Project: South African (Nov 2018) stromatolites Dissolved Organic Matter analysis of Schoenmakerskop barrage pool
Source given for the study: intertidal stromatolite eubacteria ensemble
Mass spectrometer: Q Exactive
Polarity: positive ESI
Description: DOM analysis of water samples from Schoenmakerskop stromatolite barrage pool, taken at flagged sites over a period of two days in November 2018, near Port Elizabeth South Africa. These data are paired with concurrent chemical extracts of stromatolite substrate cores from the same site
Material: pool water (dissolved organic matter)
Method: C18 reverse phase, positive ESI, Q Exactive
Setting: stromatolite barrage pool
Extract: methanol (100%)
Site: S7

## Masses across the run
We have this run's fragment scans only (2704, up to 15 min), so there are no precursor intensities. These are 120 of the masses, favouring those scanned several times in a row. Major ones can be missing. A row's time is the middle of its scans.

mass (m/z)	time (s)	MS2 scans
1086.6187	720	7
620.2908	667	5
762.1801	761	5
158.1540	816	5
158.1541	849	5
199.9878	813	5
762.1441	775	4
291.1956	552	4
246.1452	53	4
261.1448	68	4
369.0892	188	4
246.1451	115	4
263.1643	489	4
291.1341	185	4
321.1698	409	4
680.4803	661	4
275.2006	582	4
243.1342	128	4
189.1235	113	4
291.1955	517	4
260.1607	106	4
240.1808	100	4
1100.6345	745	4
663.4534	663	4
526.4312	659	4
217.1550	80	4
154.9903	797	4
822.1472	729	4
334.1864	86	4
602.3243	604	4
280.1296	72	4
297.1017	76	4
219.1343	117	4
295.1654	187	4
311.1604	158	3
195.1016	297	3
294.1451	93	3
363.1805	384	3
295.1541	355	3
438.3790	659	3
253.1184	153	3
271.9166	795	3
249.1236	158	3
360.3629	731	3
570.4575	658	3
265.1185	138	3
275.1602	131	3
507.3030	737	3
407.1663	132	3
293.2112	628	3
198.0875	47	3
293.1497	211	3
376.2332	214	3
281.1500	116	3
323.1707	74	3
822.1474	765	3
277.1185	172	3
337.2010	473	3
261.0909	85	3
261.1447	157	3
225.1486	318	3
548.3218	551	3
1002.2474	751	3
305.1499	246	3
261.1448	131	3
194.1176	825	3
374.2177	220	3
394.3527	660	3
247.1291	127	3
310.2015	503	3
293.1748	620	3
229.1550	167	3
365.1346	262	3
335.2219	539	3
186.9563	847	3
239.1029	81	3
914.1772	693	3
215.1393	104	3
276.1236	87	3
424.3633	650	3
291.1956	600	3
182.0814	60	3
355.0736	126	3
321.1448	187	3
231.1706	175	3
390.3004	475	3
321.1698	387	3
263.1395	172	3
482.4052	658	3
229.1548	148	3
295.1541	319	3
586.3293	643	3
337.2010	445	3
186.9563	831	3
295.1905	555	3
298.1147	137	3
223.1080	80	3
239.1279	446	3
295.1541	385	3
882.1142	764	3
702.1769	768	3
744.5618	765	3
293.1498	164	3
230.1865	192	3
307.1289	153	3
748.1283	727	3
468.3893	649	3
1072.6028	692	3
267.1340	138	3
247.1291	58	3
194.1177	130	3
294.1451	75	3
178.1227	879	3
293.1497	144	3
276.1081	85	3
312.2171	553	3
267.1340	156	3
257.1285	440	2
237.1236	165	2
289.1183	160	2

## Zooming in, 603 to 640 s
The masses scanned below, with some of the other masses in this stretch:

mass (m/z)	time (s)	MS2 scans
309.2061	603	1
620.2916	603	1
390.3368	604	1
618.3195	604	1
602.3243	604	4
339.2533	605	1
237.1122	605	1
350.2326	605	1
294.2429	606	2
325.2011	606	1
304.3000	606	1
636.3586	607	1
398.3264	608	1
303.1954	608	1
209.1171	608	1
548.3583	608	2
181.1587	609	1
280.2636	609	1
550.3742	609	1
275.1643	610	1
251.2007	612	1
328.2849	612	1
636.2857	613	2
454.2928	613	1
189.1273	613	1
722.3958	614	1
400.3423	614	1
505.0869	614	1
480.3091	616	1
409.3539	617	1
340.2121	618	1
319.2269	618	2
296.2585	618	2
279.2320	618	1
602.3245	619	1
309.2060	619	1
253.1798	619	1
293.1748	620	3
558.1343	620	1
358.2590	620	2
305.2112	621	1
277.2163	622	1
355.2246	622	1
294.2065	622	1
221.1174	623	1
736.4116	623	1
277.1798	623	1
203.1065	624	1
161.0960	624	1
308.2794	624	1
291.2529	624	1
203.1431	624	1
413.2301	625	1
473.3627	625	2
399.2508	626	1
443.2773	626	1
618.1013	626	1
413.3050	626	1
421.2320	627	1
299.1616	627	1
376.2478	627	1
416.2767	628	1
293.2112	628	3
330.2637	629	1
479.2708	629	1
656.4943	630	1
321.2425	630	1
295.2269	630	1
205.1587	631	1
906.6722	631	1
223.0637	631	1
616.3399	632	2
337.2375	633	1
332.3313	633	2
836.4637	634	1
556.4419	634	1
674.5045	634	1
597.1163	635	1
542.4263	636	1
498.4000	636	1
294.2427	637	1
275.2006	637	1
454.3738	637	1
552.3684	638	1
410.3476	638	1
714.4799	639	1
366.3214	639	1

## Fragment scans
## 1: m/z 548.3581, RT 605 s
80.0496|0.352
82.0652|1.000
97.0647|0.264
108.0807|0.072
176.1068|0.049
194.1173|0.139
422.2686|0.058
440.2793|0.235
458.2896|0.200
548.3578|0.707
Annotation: Best ion formula, uncertain: C31H50NO7+. Estimated probability 0.75.
Peaks: 80.0496: C5H6N+; 82.0652: C5H8N+; 97.0647: C6H9O+; 108.0807: C7H10N+; 176.1068: C11H14NO+; 194.1173: C11H16NO2+; 458.2896: C27H40NO5+ loss of C4H10O2; 548.3578: precursor

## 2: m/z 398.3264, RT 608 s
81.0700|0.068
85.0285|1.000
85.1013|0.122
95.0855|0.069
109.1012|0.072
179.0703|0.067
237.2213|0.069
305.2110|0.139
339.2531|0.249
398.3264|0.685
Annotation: [M+H]+ of CAR 16:1, C23H43NO4 (rule-based lipid annotation). Double-bond position and branching are not determined.
Peaks: 81.0700: C6H9+; 85.0285: C4H5O2+; 85.1013: C6H13+; 95.0855: C7H11+; 109.1012: C8H13+; 179.0703: C10H11O3+; 237.2213: C16H29O+; 339.2531: C20H35O4+ loss of C3H9N; 398.3264: precursor

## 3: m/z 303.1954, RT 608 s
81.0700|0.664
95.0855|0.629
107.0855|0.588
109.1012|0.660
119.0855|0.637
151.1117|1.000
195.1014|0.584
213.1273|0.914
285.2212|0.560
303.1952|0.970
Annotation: Ion formula C19H27O3+; adduct and structure open. Estimated probability 0.99.
Peaks: 81.0700: C6H9+; 95.0855: C7H11+; 107.0855: C8H11+; 109.1012: C8H13+; 119.0855: C9H11+; 151.1117: C10H15O+; 195.1014: C11H15O3+; 213.1273: C15H17O+ loss of C4H10O2; 303.1952: precursor

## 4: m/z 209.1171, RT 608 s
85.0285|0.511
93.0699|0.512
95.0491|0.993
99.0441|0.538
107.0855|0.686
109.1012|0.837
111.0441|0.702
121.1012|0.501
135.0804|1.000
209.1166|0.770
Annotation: Ion formula C12H17O3+; adduct and structure open. Estimated probability 1.00.
Peaks: 85.0285: C4H5O2+; 93.0699: C7H9+; 95.0491: C6H7O+; 99.0441: C5H7O2+; 107.0855: C8H11+; 109.1012: C8H13+; 111.0441: C6H7O2+ loss of C6H10O; 135.0804: C9H11O+ loss of C3H6O2; 209.1166: precursor

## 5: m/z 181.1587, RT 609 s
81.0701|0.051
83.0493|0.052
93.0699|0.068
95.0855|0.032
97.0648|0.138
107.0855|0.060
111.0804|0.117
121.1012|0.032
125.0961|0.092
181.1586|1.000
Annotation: Ion formula C12H21O+; adduct and structure open. Estimated probability 1.00.
Peaks: 81.0701: C6H9+; 83.0493: C5H7O+ loss of C7H14; 93.0699: C7H9+ loss of C5H12O; 95.0855: C7H11+ loss of C5H10O; 97.0648: C6H9O+ loss of C6H12; 107.0855: C8H11+ loss of C4H10O; 111.0804: C7H11O+ loss of C5H10; 125.0961: C8H13O+ loss of C4H8; 181.1586: precursor

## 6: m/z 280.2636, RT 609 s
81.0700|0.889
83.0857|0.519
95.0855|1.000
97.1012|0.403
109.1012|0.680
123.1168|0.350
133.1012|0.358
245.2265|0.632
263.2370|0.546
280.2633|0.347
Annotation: Ion formula C18H34NO+; adduct and structure open. Estimated probability 0.99.
Peaks: 81.0700: C6H9+; 83.0857: C6H11+; 95.0855: C7H11+; 97.1012: C7H13+; 109.1012: C8H13+; 123.1168: C9H15+; 133.1012: C10H13+; 245.2265: C18H29+ loss of H2O + NH3; 263.2370: C18H31O+ loss of NH3; 280.2633: precursor

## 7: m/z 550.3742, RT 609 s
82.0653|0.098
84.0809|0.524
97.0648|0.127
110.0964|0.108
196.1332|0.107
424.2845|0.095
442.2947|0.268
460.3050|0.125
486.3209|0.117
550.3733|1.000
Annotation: The ion is best explained as C31H52NO7+.
Peaks: 82.0653: C5H8N+; 84.0809: C5H10N+; 97.0648: C6H9O+; 110.0964: C7H12N+; 196.1332: C11H18NO2+; 460.3050: C27H42NO5+ loss of C4H10O2; 486.3209: C29H44NO5+; 550.3733: precursor

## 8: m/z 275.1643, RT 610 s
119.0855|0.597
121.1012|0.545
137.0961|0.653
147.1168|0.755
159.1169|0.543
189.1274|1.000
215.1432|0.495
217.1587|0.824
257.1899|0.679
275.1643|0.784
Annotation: Ion formula C17H23O3+; adduct and structure open. Estimated probability 1.00.
Peaks: 119.0855: C9H11+; 137.0961: C9H13O+; 147.1168: C11H15+; 159.1169: C12H15+; 189.1274: C13H17O+ loss of C4H6O2; 215.1432: C15H19O+ loss of C2H4O2; 217.1587: C15H21O+ loss of C2H2O2; 275.1643: precursor

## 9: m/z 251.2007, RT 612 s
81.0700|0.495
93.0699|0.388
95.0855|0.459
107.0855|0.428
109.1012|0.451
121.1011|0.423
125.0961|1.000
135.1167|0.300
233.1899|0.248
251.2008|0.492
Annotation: Ion formula C16H27O2+; adduct and structure open. Estimated probability 1.00.
Peaks: 81.0700: C6H9+; 93.0699: C7H9+; 95.0855: C7H11+; 107.0855: C8H11+; 109.1012: C8H13+; 125.0961: C8H13O+; 135.1167: C10H15+; 233.1899: C16H25O+ loss of H2O; 251.2008: precursor

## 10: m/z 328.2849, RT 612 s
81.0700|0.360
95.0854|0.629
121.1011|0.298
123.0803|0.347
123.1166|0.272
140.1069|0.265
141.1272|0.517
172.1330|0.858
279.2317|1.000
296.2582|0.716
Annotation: Ion formula C19H38NO3+; adduct and structure open. Estimated probability 1.00.
Peaks: 81.0700: C6H9+; 95.0854: C7H11+; 123.0803: C8H11O+; 123.1166: C9H15+; 140.1069: C8H14NO+; 141.1272: C9H17O+; 172.1330: C9H18NO2+; 279.2317: C18H31O2+; 296.2582: C18H34NO2+ loss of CH4O

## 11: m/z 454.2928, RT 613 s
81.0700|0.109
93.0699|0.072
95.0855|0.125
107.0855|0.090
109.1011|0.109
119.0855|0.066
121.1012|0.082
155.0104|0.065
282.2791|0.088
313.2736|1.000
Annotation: LPE 16:0, C21H44NO7P, [M+H]+; lysophosphatidylethanolamine by its class-specific fragments.
Peaks: 81.0700: C6H9+; 93.0699: C7H9+; 95.0855: C7H11+; 107.0855: C8H11+; 109.1011: C8H13+; 119.0855: C9H11+; 155.0104: C3H8O5P+; 282.2791: C18H36NO+; 313.2736: C19H37O3+

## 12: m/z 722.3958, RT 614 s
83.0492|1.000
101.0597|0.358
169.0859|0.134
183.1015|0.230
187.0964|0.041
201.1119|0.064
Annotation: Likely formula C34H56O15 ([M+NH4]+, ion C34H60NO15+). Estimated probability 0.94. Likely class: Carboxylic acids and derivatives.
Peaks: 83.0492: C5H7O+; 101.0597: C5H9O2+; 169.0859: C9H13O3+; 183.1015: C10H15O3+; 187.0964: C9H15O4+; 201.1119: C10H17O4+

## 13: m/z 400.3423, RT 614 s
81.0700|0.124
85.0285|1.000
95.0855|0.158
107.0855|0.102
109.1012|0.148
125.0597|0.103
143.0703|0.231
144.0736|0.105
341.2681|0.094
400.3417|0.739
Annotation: Level 3: CAR 16:0 | C23H45NO4 | [M+H]+.
Peaks: 81.0700: C6H9+; 85.0285: C4H5O2+; 95.0855: C7H11+; 107.0855: C8H11+; 109.1012: C8H13+; 125.0597: C7H9O2+; 143.0703: C7H11O3+; 341.2681: C20H37O4+ loss of C3H9N; 400.3417: precursor

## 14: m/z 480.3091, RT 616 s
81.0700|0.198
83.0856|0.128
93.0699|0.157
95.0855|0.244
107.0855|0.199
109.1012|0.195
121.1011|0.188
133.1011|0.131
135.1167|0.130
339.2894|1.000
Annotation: Lipid: LPE 18:1 (C23H46NO7P, [M+H]+). Double-bond position and branching are not determined.
Peaks: 81.0700: C6H9+; 83.0856: C6H11+; 93.0699: C7H9+; 95.0855: C7H11+; 107.0855: C8H11+; 109.1012: C8H13+; 133.1011: C10H13+; 135.1167: C10H15+; 339.2894: C21H39O3+

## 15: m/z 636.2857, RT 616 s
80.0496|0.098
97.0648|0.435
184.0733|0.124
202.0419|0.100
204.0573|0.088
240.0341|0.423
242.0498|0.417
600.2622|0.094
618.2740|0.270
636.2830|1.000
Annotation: Formula C32H47NO8P2 ([M+H]+), rings plus double bonds: 11. No structure assigned.
Peaks: 80.0496: C5H6N+; 97.0648: C6H9O+; 184.0733: C5H15NO4P+; 600.2622: C32H44NO6P2+ loss of 2 H2O; 618.2740: C32H46NO7P2+ loss of H2O; 636.2830: precursor

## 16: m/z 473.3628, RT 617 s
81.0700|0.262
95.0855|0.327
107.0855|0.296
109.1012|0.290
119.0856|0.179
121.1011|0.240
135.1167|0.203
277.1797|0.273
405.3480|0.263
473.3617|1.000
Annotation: Ion formula C30H49O4+; adduct and structure open. Estimated probability 1.00.
Peaks: 81.0700: C6H9+; 95.0855: C7H11+; 107.0855: C8H11+; 109.1012: C8H13+; 119.0856: C9H11+; 135.1167: C10H15+; 277.1797: C17H25O3+; 473.3617: precursor

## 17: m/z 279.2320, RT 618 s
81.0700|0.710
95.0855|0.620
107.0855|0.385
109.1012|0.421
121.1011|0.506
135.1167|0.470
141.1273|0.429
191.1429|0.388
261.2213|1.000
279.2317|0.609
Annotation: Ion formula C18H31O2+; adduct and structure open. Estimated probability 1.00.
Peaks: 81.0700: C6H9+; 95.0855: C7H11+; 107.0855: C8H11+; 109.1012: C8H13+; 135.1167: C10H15+; 141.1273: C9H17O+; 191.1429: C13H19O+ loss of C5H12O; 261.2213: C18H29O+ loss of H2O; 279.2317: precursor

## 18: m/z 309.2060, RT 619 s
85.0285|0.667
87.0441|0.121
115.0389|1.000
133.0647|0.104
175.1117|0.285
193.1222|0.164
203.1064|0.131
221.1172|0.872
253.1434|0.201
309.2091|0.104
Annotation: Ion formula C18H29O4+; adduct and structure open. Estimated probability 0.97.
Peaks: 85.0285: C4H5O2+; 87.0441: C4H7O2+; 115.0389: C5H7O3+; 133.0647: C9H9O+; 175.1117: C12H15O+; 193.1222: C12H17O2+; 221.1172: C13H17O3+ loss of C5H12O; 253.1434: C14H21O4+ loss of C4H8; 309.2091: precursor

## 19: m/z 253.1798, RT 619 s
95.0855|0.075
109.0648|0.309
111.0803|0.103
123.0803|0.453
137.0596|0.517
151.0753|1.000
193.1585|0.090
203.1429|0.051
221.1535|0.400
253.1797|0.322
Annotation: Ion formula C15H25O3+; adduct and structure open. Estimated probability 1.00.
Peaks: 95.0855: C7H11+; 109.0648: C7H9O+; 111.0803: C7H11O+; 123.0803: C8H11O+; 137.0596: C8H9O2+; 151.0753: C9H11O2+; 193.1585: C13H21O+ loss of C2H4O2; 203.1429: C14H19O+; 221.1535: C14H21O2+ loss of CH4O; 253.1797: precursor

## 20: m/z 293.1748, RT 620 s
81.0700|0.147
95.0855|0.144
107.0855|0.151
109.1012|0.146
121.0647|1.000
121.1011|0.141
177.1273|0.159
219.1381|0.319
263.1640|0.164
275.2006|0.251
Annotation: Ion formula C17H25O4+; adduct and structure open. Estimated probability 0.99.
Peaks: 81.0700: C6H9+; 95.0855: C7H11+; 107.0855: C8H11+; 109.1012: C8H13+; 121.0647: C8H9O+; 177.1273: C12H17O+; 219.1381: C14H19O2+ loss of C3H6O2; 263.1640: C16H23O3+ loss of CH2O

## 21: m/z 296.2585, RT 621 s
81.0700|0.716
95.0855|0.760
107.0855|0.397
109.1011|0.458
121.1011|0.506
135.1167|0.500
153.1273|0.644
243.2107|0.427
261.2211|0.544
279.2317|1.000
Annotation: Ion formula C18H34NO2+; adduct and structure open. Estimated probability 1.00.
Peaks: 81.0700: C6H9+; 95.0855: C7H11+; 107.0855: C8H11+; 109.1011: C8H13+; 135.1167: C10H15+; 153.1273: C10H17O+; 243.2107: C18H27+ loss of 2 H2O + NH3; 261.2211: C18H29O+ loss of H2O + NH3; 279.2317: C18H31O2+ loss of NH3

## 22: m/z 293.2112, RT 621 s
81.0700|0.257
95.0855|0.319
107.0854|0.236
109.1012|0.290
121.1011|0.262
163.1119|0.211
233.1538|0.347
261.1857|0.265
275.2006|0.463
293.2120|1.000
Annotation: Ion formula C18H29O3+; adduct and structure open. Estimated probability 1.00.
Peaks: 81.0700: C6H9+; 95.0855: C7H11+; 107.0854: C8H11+; 109.1012: C8H13+; 163.1119: C11H15O+; 233.1538: C15H21O2+ loss of C3H8O; 261.1857: C17H25O2+ loss of CH4O; 275.2006: C18H27O2+ loss of H2O; 293.2120: precursor

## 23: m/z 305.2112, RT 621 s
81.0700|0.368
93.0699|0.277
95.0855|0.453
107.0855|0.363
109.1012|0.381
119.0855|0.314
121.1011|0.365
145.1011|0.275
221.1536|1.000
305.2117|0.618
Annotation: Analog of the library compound (CC1=C(CCC(C)CC(=O)O)C2(C)CCCC(C)(C)C2C(=O)C1); mass difference -16.0313, -CH4. Likely C19H28O3, observed as [M+H]+. The link is tentative.
Peaks: 81.0700: C6H9+; 93.0699: C7H9+; 95.0855: C7H11+; 107.0855: C8H11+; 109.1012: C8H13+; 119.0855: C9H11+; 145.1011: C11H13+; 221.1536: C14H21O2+ loss of C5H8O; 305.2117: precursor

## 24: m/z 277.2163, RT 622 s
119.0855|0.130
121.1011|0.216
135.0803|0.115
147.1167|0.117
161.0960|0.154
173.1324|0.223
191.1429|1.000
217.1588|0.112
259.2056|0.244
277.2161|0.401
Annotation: Ion formula C18H29O2+; adduct and structure open. May be an in-source fragment. Estimated probability 1.00.
Peaks: 119.0855: C9H11+; 135.0803: C9H11O+; 147.1167: C11H15+; 161.0960: C11H13O+; 173.1324: C13H17+; 191.1429: C13H19O+ loss of C5H10O; 217.1588: C15H21O+ loss of C3H8O; 259.2056: C18H27O+ loss of H2O; 277.2161: precursor

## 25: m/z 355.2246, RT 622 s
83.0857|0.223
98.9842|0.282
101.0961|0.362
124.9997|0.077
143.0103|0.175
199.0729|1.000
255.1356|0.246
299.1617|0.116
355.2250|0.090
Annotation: Likely formula C16H35O6P ([M+H]+, ion C16H36O6P+). Estimated probability 0.99.
Peaks: 83.0857: C6H11+; 98.9842: H4O4P+; 101.0961: C6H13O+; 124.9997: C2H6O4P+; 143.0103: C2H8O5P+; 199.0729: C6H16O5P+; 255.1356: C10H24O5P+; 299.1617: C12H28O6P+ loss of C4H8; 355.2250: precursor
Ranked candidates for C16H35O6P [M+H]+: CCCCOCCOP(=O)(OCCCC)OCCOCCCC (in silico): 22%; other: 78%

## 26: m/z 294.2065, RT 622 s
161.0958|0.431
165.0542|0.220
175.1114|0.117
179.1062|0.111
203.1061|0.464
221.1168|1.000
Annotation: Ion formula C17H28NO3+; adduct and structure open. Estimated probability 1.00.
Peaks: 161.0958: C11H13O+; 165.0542: C9H9O3+; 175.1114: C12H15O+; 179.1062: C11H15O2+; 221.1168: C13H17O3+ loss of C4H11N

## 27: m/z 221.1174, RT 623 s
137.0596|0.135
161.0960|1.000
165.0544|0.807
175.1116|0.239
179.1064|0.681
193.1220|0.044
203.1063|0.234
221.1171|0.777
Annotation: Ion formula C13H17O3+; adduct and structure open. Estimated probability 1.00.
Peaks: 137.0596: C8H9O2+ loss of C5H8O; 161.0960: C11H13O+ loss of C2H4O2; 165.0544: C9H9O3+ loss of C4H8; 175.1116: C12H15O+ loss of CH2O2; 179.1064: C11H15O2+ loss of C2H2O; 193.1220: C12H17O2+ loss of CO; 203.1063: C13H15O2+ loss of H2O; 221.1171: precursor

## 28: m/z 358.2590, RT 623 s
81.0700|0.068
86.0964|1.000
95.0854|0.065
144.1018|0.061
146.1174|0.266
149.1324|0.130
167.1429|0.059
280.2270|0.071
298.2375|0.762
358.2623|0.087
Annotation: Ion formula C19H36NO5+; adduct and structure open. Estimated probability 0.95. Likely class: Carboxylic acids and derivatives.
Peaks: 81.0700: C6H9+; 86.0964: C5H12N+; 95.0854: C7H11+; 144.1018: C7H14NO2+; 146.1174: C7H16NO2+; 149.1324: C11H17+; 167.1429: C11H19O+; 280.2270: C17H30NO2+ loss of C2H6O3; 298.2375: C17H32NO3+ loss of C2H4O2; 358.2623: precursor

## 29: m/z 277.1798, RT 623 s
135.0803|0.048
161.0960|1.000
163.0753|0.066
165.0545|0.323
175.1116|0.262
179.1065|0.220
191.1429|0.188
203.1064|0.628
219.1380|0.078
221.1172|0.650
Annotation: Ion formula C17H25O3+; adduct and structure open. Estimated probability 1.00.
Peaks: 135.0803: C9H11O+; 161.0960: C11H13O+; 163.0753: C10H11O2+; 165.0545: C9H9O3+; 175.1116: C12H15O+; 179.1065: C11H15O2+ loss of C6H10O; 191.1429: C13H19O+ loss of C4H6O2; 203.1064: C13H15O2+ loss of C4H10O; 219.1380: C14H19O2+ loss of C3H6O; 221.1172: C13H17O3+ loss of C4H8

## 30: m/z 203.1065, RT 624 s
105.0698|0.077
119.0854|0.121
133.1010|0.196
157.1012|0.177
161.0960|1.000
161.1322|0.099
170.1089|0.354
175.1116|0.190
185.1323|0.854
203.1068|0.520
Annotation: Ion formula C13H15O2+; adduct and structure open. Estimated probability 1.00.
Peaks: 105.0698: C8H9+ loss of C5H6O2; 119.0854: C9H11+ loss of C4H4O2; 133.1010: C10H13+ loss of C3H2O2; 157.1012: C12H13+ loss of CH2O2; 161.0960: C11H13O+ loss of C2H2O; 175.1116: C12H15O+ loss of CO; 203.1068: precursor

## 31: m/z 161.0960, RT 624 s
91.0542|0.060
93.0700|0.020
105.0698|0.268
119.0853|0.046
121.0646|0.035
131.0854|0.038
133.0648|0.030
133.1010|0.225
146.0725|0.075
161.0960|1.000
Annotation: Level 3: related to the [M+H]+ ion of 4-Phenyl-3-buten-2-one, CC(=O)C=Cc1ccccc1, with +CH2 (+14.0157 Da). Likely C11H12O, observed as [M+H]+. Suggests one more CH2 (methylated form or homolog). The scaffold is a hypothesis.
Peaks: 91.0542: C7H7+ loss of C4H6O; 93.0700: C7H9+ loss of C4H4O; 105.0698: C8H9+ loss of C3H4O; 119.0853: C9H11+ loss of C2H2O; 121.0646: C8H9O+ loss of C3H4; 131.0854: C10H11+ loss of CH2O; 133.1010: C10H13+ loss of CO; 146.0725: C10H10O+•; 161.0960: precursor

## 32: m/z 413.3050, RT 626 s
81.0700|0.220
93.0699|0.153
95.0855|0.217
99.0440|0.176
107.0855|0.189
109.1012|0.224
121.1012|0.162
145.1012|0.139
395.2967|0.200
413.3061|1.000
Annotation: Ion formula C27H41O3+; adduct and structure open. Estimated probability 0.99.
Peaks: 81.0700: C6H9+; 93.0699: C7H9+; 95.0855: C7H11+; 99.0440: C5H7O2+; 107.0855: C8H11+; 109.1012: C8H13+; 145.1012: C11H13+; 413.3061: precursor

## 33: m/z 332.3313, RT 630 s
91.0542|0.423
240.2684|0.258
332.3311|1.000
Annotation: Benzyl-dimethyl-tetradecylammonium, CCCCCCCCCCCCCC[N+](C)(C)Cc1ccccc1 or a close isomer (C23H42N, [M]+). Estimated probability 0.99.
Peaks: 91.0542: C7H7+; 240.2684: C16H34N+ loss of C7H8; 332.3311: precursor

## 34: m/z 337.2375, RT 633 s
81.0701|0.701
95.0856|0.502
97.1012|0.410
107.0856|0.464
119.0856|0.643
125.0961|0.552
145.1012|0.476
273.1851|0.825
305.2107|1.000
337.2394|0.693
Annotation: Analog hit: FA 18:3;O2 | [M+H-H2O]+ | delta +44.0262 | +C2H4O. Ion formula C20H33O4+. The formula is firmer than the structure.
Peaks: 81.0701: C6H9+; 95.0856: C7H11+; 97.1012: C7H13+; 107.0856: C8H11+; 119.0856: C9H11+; 125.0961: C8H13O+; 145.1012: C11H13+; 337.2394: precursor

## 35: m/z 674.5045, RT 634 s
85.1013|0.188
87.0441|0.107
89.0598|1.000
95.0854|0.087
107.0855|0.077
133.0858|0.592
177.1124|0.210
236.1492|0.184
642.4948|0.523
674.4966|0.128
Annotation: Likely formula C33H68O12 ([M+NH4]+, ion C33H72NO12+). Estimated probability 0.90.
Peaks: 85.1013: C6H13+; 87.0441: C4H7O2+; 89.0598: C4H9O2+; 95.0854: C7H11+; 107.0855: C8H11+; 133.0858: C6H13O3+; 177.1124: C8H17O4+; 236.1492: C10H22NO5+
Ranked candidates for C33H68O12 [M+NH4]+: CCCCCCCCCCCOCCOCCOCCOCCOCCOCCOCCOCCOCCOCCOCCO: 53%; other: 47%

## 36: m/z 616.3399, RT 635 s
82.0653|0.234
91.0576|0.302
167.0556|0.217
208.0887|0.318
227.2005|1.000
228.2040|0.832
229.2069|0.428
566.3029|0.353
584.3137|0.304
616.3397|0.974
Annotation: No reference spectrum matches. No confident formula. Mass differences fit CH4O to 584.3137. Fragments with one fitting formula: 82.0653 C5H8N+.

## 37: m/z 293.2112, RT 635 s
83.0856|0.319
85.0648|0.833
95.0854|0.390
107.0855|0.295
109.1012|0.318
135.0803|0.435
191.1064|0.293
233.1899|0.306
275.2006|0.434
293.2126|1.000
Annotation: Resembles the [M+H-H2O]+ spectrum of 5-hydroxyculmorin (CC1(C)C(O)CCC2(C)C3C(O)CC2(C)C(O)C31, m/z 237.1849); the precursor differs by +C3H4O. That gives C18H29O3+. The formula is firmer than the structure.
Peaks: 83.0856: C6H11+; 85.0648: C5H9O+; 95.0854: C7H11+; 107.0855: C8H11+; 109.1012: C8H13+; 135.0803: C9H11O+; 191.1064: C12H15O2+; 233.1899: C16H25O+ loss of C2H4O2; 275.2006: C18H27O2+ loss of H2O; 293.2126: precursor

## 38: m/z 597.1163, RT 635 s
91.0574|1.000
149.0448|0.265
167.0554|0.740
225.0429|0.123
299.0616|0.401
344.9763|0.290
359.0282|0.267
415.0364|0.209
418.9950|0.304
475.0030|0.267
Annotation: Likely siloxane background ion. Estimated probability 0.95.

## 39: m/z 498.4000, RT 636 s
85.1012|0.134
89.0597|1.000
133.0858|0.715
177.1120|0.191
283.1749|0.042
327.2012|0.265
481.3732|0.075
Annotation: Tentatively CCCCCCCCCCCOCCOCCOCCOCCOCCOCCOCCO or a related isomer (C25H52O8, [M+NH4]+). Estimated probability 0.55.
Peaks: 85.1012: C6H13+; 89.0597: C4H9O2+; 133.0858: C6H13O3+; 177.1120: C8H17O4+; 283.1749: C12H27O7+; 327.2012: C14H31O8+; 481.3732: C25H53O8+ loss of NH3

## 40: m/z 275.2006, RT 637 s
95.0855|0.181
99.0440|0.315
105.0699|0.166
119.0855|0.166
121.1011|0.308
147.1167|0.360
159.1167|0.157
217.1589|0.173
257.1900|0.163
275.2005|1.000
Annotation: Ion formula C18H27O2+; adduct and structure open. Estimated probability 1.00.
Peaks: 95.0855: C7H11+; 99.0440: C5H7O2+; 105.0699: C8H9+; 119.0855: C9H11+; 147.1167: C11H15+; 159.1167: C12H15+; 217.1589: C15H21O+ loss of C3H6O; 257.1900: C18H25O+ loss of H2O; 275.2005: precursor

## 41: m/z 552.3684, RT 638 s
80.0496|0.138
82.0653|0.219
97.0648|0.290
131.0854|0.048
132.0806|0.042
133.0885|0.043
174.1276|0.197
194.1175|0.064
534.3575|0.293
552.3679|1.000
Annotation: Ion formula C34H50NO5+; adduct and structure open. Estimated probability 0.91.
Peaks: 80.0496: C5H6N+; 82.0653: C5H8N+; 97.0648: C6H9O+; 131.0854: C10H11+; 132.0806: C9H10N+; 174.1276: C12H16N+; 194.1175: C11H16NO2+; 534.3575: C34H48NO4+ loss of H2O; 552.3679: precursor

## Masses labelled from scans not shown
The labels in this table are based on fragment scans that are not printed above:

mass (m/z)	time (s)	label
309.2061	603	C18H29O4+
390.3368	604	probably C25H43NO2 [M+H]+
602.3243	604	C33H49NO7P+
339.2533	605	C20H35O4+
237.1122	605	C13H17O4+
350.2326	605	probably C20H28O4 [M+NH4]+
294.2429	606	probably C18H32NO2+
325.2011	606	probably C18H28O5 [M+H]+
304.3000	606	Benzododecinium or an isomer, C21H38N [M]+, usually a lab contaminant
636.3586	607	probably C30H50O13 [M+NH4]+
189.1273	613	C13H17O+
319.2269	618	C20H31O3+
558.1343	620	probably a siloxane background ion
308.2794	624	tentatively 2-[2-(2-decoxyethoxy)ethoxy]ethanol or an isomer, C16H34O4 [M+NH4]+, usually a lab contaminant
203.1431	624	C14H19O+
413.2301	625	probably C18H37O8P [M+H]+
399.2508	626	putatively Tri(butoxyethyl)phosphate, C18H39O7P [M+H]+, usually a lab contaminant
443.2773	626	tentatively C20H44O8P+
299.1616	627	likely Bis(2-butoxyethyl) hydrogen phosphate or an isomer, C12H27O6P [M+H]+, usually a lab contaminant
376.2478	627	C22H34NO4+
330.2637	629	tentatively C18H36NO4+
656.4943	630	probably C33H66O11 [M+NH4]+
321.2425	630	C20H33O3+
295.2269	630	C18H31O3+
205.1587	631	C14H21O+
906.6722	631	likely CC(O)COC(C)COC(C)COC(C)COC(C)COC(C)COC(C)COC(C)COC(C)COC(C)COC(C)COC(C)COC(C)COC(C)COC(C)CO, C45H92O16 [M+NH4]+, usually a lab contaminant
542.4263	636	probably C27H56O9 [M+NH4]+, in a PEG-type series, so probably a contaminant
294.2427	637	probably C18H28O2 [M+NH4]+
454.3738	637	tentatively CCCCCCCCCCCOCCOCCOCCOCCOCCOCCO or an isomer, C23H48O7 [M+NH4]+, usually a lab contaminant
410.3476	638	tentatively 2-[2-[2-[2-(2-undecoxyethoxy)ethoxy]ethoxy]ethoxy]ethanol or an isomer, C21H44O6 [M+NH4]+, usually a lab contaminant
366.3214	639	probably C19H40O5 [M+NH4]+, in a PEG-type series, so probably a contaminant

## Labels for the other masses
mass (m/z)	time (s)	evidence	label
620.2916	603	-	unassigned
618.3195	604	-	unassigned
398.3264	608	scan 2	CAR 16:1, C23H43NO4 [M+H]+
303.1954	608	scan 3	C19H27O3+
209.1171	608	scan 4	C12H17O3+
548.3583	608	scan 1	tentatively C31H50NO7+
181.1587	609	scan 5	C12H21O+
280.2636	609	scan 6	C18H34NO+
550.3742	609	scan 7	C31H52NO7+
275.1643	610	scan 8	C17H23O3+
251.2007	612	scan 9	C16H27O2+
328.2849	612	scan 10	C19H38NO3+
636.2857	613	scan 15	probably C32H47NO8P2 [M+H]+
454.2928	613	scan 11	LPE 16:0, C21H44NO7P [M+H]+
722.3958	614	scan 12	probably C34H56O15 [M+NH4]+
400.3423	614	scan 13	CAR 16:0, C23H45NO4 [M+H]+
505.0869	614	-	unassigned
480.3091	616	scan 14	LPE 18:1, C23H46NO7P [M+H]+
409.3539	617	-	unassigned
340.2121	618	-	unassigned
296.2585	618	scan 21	C18H34NO2+
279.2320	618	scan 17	C18H31O2+
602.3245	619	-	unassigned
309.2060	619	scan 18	C18H29O4+
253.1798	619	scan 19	C15H25O3+
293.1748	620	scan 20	C17H25O4+
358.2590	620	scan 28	C19H36NO5+
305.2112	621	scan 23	probably C19H28O3 [M+H]+
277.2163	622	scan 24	C18H29O2+
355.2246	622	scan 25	probably C16H35O6P [M+H]+
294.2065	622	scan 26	C17H28NO3+
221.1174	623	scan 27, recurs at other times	C13H17O3+ (perhaps background, or a peak's tail)
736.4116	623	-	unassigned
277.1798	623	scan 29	C17H25O3+
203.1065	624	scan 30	C13H15O2+
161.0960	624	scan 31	probably C11H12O [M+H]+
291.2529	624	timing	probably [M+H]+ of the molecule that gives 308.2794 (tentatively 2-[2-(2-decoxyethoxy)ethoxy]ethanol or an isomer), usually a lab contaminant
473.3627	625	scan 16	C30H49O4+
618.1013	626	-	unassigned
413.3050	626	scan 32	C27H41O3+
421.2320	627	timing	probably [M+Na]+ of the molecule that gives 399.2508 (putatively Tri(butoxyethyl)phosphate), usually a lab contaminant
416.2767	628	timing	probably [M+NH4]+ of the molecule that gives 399.2508 (putatively Tri(butoxyethyl)phosphate), usually a lab contaminant
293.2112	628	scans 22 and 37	C18H29O3+
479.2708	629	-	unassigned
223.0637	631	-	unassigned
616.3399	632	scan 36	unassigned
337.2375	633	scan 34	C20H33O4+
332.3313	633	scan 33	Benzyl-dimethyl-tetradecylammonium or an isomer, C23H42N [M]+, usually a lab contaminant
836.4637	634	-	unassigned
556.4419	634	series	likely an ethoxylated polymer, in a series 44.026 Da apart in neutral mass
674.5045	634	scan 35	probably C33H68O12 [M+NH4]+
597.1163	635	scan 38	probably a siloxane background ion
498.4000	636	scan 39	tentatively CCCCCCCCCCCOCCOCCOCCOCCOCCOCCOCCO or an isomer, C25H52O8 [M+NH4]+, usually a lab contaminant
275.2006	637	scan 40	C18H27O2+
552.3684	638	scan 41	C34H50NO5+
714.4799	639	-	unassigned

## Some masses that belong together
- At 624 s, 2 masses probably come from one molecule, tentatively 2-[2-(2-decoxyethoxy)ethoxy]ethanol or an isomer (C16H34O4), usually a lab contaminant: 308.2794 [M+NH4]+ and 291.2529 [M+H]+.
- At 626 s, 3 masses probably come from one molecule, putatively Tri(butoxyethyl)phosphate (C18H39O7P), usually a lab contaminant: 399.2508 [M+H]+, 421.2320 [M+Na]+ and 416.2767 [M+NH4]+.